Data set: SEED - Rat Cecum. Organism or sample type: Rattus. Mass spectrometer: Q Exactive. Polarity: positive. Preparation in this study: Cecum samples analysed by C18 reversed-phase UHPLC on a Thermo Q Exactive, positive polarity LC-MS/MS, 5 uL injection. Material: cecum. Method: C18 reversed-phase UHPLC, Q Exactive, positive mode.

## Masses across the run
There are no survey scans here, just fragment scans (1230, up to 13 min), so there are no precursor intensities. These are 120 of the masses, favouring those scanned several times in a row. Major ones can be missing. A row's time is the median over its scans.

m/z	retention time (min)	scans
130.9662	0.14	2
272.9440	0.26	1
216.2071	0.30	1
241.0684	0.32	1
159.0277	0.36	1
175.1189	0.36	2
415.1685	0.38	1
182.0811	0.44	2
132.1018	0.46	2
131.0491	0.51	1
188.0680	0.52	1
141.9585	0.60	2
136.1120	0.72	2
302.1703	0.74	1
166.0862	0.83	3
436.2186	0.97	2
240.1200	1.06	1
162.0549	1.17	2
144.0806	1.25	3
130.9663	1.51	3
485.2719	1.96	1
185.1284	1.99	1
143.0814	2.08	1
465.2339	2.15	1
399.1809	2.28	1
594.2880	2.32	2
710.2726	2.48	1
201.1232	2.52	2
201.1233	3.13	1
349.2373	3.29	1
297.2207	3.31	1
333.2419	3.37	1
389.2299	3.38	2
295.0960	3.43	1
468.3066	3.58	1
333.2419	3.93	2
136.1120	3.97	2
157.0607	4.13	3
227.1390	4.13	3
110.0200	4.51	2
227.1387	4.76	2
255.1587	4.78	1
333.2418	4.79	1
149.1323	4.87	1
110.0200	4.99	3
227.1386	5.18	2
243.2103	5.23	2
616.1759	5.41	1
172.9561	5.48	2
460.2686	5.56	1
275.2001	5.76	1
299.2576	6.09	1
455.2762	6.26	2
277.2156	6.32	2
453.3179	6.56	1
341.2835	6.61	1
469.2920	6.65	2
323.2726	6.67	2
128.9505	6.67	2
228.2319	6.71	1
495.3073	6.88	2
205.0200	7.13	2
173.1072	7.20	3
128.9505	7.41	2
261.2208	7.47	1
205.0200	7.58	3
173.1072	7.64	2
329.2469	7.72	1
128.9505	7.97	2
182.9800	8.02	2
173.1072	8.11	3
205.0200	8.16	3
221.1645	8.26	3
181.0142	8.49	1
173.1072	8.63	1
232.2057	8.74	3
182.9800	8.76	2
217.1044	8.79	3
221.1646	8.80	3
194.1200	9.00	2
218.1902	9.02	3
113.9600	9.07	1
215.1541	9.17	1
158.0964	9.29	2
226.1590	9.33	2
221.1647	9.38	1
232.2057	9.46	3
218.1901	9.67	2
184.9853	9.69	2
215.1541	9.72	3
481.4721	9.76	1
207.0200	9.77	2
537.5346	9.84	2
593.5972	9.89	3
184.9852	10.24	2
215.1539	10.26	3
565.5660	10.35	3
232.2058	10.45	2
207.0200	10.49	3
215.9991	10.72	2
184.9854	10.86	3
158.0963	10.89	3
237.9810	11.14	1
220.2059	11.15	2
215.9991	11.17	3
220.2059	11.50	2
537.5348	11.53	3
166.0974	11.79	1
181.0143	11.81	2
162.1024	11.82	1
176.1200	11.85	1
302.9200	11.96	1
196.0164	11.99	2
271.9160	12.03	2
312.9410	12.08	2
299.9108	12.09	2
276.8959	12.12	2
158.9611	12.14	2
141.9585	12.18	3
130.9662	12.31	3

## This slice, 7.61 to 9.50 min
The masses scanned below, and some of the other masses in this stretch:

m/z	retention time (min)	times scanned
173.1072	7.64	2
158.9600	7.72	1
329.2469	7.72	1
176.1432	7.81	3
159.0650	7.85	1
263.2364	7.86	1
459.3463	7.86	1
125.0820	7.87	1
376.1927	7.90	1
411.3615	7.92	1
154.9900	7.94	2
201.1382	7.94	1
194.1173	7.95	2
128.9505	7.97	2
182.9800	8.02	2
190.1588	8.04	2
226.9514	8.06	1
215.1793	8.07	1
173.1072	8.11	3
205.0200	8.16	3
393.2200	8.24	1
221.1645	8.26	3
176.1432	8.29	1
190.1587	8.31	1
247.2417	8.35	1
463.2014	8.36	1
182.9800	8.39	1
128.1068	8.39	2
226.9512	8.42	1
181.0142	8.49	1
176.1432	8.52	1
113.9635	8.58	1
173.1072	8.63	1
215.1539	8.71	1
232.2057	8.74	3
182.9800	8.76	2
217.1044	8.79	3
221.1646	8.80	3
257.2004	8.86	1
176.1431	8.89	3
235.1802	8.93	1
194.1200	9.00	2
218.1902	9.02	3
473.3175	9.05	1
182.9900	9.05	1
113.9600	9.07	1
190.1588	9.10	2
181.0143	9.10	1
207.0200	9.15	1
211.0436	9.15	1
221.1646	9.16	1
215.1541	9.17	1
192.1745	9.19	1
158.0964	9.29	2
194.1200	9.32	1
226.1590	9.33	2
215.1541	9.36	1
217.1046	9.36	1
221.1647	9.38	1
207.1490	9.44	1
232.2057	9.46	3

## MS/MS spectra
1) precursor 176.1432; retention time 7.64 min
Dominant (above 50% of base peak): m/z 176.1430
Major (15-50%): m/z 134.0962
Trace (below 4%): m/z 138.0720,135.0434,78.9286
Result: Ion formula C12H18N+; adduct and structure open.

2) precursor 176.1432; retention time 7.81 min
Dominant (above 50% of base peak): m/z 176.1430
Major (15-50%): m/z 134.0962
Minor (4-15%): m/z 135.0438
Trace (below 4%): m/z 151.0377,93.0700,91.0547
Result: Ion formula C12H18N+; adduct and structure open.

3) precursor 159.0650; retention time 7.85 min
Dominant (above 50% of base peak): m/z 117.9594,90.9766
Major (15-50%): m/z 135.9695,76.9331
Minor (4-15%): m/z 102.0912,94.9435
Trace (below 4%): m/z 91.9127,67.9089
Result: Likely inorganic or metal-containing ion.

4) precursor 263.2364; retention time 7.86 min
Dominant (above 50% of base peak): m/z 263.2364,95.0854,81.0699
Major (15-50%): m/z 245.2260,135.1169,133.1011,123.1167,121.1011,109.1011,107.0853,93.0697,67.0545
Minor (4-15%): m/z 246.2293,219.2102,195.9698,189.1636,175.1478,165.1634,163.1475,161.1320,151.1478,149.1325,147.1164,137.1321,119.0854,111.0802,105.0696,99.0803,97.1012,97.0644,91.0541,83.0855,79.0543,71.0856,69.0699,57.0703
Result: Precursor loses H2O to 245.2260. Ion formula C18H31O+; adduct and structure open. Likely class: Fatty Acyls.

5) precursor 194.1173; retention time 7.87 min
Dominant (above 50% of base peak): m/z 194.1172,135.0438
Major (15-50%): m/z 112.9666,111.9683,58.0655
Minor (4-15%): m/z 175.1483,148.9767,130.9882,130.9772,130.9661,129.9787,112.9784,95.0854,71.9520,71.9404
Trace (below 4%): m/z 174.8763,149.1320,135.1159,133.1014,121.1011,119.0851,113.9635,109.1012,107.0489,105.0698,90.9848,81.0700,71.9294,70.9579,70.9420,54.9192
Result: Precursor loses C3H9N to 135.0438. Ion C11H16NO2+, likely [M]+ of C11H16NO2; structure open.

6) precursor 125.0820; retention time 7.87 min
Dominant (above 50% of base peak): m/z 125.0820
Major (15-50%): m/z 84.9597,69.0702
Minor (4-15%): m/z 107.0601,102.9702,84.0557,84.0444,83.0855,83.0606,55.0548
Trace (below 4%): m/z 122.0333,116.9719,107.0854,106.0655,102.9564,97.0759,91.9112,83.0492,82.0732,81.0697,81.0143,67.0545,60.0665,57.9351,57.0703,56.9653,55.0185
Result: Fragment formulas: 84.0557 C3H6N3+, 83.0606 C4H7N2+. Best ion formula, uncertain: C5H9N4+.

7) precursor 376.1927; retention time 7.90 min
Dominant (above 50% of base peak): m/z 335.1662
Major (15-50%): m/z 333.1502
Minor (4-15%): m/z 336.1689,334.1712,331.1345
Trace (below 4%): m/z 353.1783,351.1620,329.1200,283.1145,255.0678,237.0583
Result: Tentative formulas, best first: C21H30NO3S+, score 0.13.

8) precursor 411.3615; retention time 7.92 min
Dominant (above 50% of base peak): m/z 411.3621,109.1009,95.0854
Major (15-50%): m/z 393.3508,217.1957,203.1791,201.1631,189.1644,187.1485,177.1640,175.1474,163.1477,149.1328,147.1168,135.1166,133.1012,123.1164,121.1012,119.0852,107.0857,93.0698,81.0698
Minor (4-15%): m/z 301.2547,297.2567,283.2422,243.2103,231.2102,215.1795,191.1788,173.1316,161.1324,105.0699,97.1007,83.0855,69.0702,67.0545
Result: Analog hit: Protopanaxatriol | CC(C)=CCCC(C)(O)C1CCC2(C)C1C(O)CC1C3(C)CCC(O)C(C)(C)C3C(O)CC12C | [M+H-2H2O]+ | delta -30.0106 | -CH2O. Ion formula C29H47O+. Treat the relationship as a lead only.

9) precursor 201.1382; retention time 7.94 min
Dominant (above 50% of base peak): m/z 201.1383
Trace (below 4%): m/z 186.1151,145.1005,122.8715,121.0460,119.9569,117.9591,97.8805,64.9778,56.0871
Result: Ion C13H17N2+, likely [M+H]+ of C13H16N2; structure open.

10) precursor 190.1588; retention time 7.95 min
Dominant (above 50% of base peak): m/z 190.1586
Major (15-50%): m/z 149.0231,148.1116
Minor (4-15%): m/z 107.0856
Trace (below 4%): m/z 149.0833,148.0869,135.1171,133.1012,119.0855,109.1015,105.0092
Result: Precursor loses C3H6 to 148.1116. Assigned product ions: 148.1116 C10H14N+, 135.1171 C10H15+, 133.1012 C10H13+, 119.0855 C9H11+, 109.1015 C8H13+, 107.0856 C8H11+. Ion formula C13H20N+; adduct and structure open.

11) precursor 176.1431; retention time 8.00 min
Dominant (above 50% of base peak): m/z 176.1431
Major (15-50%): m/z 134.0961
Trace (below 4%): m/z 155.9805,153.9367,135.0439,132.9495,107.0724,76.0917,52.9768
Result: Ion formula C12H18N+; adduct and structure open.

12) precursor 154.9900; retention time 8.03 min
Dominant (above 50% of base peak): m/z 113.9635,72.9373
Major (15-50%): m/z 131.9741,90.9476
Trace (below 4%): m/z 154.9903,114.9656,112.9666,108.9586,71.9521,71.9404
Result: Likely inorganic or metal-containing ion.

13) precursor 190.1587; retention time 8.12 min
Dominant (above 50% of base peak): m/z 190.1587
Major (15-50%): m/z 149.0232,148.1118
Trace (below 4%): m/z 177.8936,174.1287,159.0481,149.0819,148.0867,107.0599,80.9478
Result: Ion formula C13H20N+; adduct and structure open.
Structure candidates for C13H19N [M+H]+, most likely first:
  3,3-dimethyl-6-propan-2-yl-1,2-dihydroindole, CC(C)c1ccc2c(c1)NCC2(C)C (0.04)
  2-methyl-8-propan-2-yl-1,2,3,4-tetrahydroquinoline, CC1CCc2cccc(C(C)C)c2N1 (0.04)
  3,3-dimethyl-7-propan-2-yl-1,2-dihydroindole, CC(C)c1cccc2c1NCC2(C)C (0.04)
  other (0.88)

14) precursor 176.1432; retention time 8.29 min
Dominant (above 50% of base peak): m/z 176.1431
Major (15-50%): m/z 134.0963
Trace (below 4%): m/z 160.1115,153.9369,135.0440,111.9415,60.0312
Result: Ion formula C12H18N+; adduct and structure open.

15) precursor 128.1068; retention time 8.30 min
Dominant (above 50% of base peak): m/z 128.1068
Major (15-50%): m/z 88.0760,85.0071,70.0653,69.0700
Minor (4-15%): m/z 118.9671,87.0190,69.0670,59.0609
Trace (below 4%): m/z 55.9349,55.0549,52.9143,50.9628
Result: Ion formula C7H14NO+; adduct and structure open.

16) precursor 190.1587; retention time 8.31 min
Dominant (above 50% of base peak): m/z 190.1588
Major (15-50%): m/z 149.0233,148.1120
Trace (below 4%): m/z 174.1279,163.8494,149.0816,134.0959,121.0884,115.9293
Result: Ion formula C13H20N+; adduct and structure open.
Structure candidates for C13H19N [M+H]+, most likely first:
  3,3-dimethyl-6-propan-2-yl-1,2-dihydroindole, CC(C)c1ccc2c(c1)NCC2(C)C (0.04)
  2-methyl-8-propan-2-yl-1,2,3,4-tetrahydroquinoline, CC1CCc2cccc(C(C)C)c2N1 (0.04)
  3,3-dimethyl-7-propan-2-yl-1,2-dihydroindole, CC(C)c1cccc2c1NCC2(C)C (0.04)
  other (0.88)

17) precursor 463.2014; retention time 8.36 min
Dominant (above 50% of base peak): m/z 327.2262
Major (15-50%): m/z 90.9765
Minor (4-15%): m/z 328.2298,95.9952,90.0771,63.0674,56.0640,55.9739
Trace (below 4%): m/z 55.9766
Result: No annotation.

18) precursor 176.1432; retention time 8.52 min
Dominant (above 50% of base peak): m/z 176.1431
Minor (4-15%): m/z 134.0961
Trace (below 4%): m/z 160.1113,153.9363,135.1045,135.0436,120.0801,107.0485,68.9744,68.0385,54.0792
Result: Ion formula C12H18N+; adduct and structure open.

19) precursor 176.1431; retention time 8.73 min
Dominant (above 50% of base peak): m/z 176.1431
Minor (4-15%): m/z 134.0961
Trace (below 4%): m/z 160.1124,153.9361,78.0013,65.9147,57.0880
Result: Assigned product ions: 160.1124 C11H14N+, 134.0961 C9H12N+. Ion formula C12H18N+; adduct and structure open.

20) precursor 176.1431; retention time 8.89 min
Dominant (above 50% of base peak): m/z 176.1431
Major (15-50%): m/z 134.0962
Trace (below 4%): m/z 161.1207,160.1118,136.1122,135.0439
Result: Assigned ions: 160.1118 C11H14N+, 136.1122 C9H14N+, 134.0962 C9H12N+. Ion formula C12H18N+; adduct and structure open.

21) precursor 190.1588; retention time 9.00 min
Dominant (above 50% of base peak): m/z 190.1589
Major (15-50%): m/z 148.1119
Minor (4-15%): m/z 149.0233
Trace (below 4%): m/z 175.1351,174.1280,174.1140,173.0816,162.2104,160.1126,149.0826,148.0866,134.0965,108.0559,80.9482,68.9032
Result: Assigned ions: 174.1280 C12H16N+, 148.1119 C10H14N+. Ion formula C13H20N+; adduct and structure open.
Structure candidates for C13H19N [M+H]+, most likely first:
  3,3-dimethyl-6-propan-2-yl-1,2-dihydroindole, CC(C)c1ccc2c(c1)NCC2(C)C (0.04)
  2-methyl-8-propan-2-yl-1,2,3,4-tetrahydroquinoline, CC1CCc2cccc(C(C)C)c2N1 (0.04)
  3,3-dimethyl-7-propan-2-yl-1,2-dihydroindole, CC(C)c1cccc2c1NCC2(C)C (0.04)
  other (0.88)

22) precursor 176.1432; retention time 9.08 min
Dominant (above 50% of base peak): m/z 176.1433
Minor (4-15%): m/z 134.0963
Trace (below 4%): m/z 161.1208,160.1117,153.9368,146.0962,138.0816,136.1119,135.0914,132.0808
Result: Assigned ions: 160.1117 C11H14N+, 146.0962 C10H12N+, 136.1119 C9H14N+, 134.0963 C9H12N+. Ion formula C12H18N+; adduct and structure open.

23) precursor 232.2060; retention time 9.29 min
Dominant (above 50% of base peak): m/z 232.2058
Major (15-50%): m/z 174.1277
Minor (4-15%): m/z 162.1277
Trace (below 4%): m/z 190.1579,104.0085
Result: Ion formula C16H26N+; adduct and structure open.

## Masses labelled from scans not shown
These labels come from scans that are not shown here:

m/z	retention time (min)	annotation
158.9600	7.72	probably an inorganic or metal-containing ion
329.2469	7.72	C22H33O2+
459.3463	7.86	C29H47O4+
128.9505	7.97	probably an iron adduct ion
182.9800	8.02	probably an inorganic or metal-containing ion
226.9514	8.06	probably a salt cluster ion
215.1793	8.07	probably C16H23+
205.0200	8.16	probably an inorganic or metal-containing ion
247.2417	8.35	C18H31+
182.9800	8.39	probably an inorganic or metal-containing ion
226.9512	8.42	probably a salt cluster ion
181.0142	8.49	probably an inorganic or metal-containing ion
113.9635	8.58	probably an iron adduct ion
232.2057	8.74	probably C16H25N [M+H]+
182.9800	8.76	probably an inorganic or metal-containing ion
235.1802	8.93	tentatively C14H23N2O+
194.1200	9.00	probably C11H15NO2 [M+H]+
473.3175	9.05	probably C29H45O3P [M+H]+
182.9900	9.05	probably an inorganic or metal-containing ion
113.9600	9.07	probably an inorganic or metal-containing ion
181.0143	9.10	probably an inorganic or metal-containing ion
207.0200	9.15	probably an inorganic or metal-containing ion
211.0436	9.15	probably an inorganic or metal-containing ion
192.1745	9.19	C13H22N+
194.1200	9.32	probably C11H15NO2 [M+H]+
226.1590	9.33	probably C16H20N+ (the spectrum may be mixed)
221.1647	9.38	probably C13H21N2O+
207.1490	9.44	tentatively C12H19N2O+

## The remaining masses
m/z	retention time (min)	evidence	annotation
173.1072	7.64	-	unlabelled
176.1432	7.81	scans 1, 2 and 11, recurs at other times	C12H18N+ (perhaps background, or a peak's tail)
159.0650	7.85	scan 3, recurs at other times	probably an inorganic or metal-containing ion (perhaps background, or a peak's tail)
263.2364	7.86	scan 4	C18H31O+
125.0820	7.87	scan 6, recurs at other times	tentatively C5H9N4+ (perhaps background, or a peak's tail)
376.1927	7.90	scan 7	unlabelled
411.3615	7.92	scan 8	C29H47O+
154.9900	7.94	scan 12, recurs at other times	probably an inorganic or metal-containing ion (perhaps background, or a peak's tail)
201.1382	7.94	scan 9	probably C13H16N2 [M+H]+
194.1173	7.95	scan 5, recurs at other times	probably C11H16NO2 [M]+ (perhaps background, or a peak's tail)
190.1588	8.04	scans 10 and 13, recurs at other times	probably C13H20N+ (perhaps background, or a peak's tail)
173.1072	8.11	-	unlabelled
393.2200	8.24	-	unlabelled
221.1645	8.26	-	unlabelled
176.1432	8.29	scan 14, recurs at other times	C12H18N+ (perhaps background, or a peak's tail)
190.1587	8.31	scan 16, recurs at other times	C13H20N+ (perhaps background, or a peak's tail)
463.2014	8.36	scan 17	unlabelled
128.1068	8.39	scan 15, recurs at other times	C7H14NO+ (perhaps background, or a peak's tail)
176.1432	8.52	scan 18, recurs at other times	C12H18N+ (perhaps background, or a peak's tail)
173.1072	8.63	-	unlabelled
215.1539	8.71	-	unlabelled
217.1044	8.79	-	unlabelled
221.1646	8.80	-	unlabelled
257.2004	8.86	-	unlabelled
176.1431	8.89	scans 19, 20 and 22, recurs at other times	C12H18N+ (perhaps background, or a peak's tail)
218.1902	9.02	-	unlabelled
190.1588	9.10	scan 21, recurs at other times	C13H20N+ (perhaps background, or a peak's tail)
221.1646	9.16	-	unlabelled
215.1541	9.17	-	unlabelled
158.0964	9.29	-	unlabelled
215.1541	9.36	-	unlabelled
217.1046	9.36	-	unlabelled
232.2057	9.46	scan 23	C16H26N+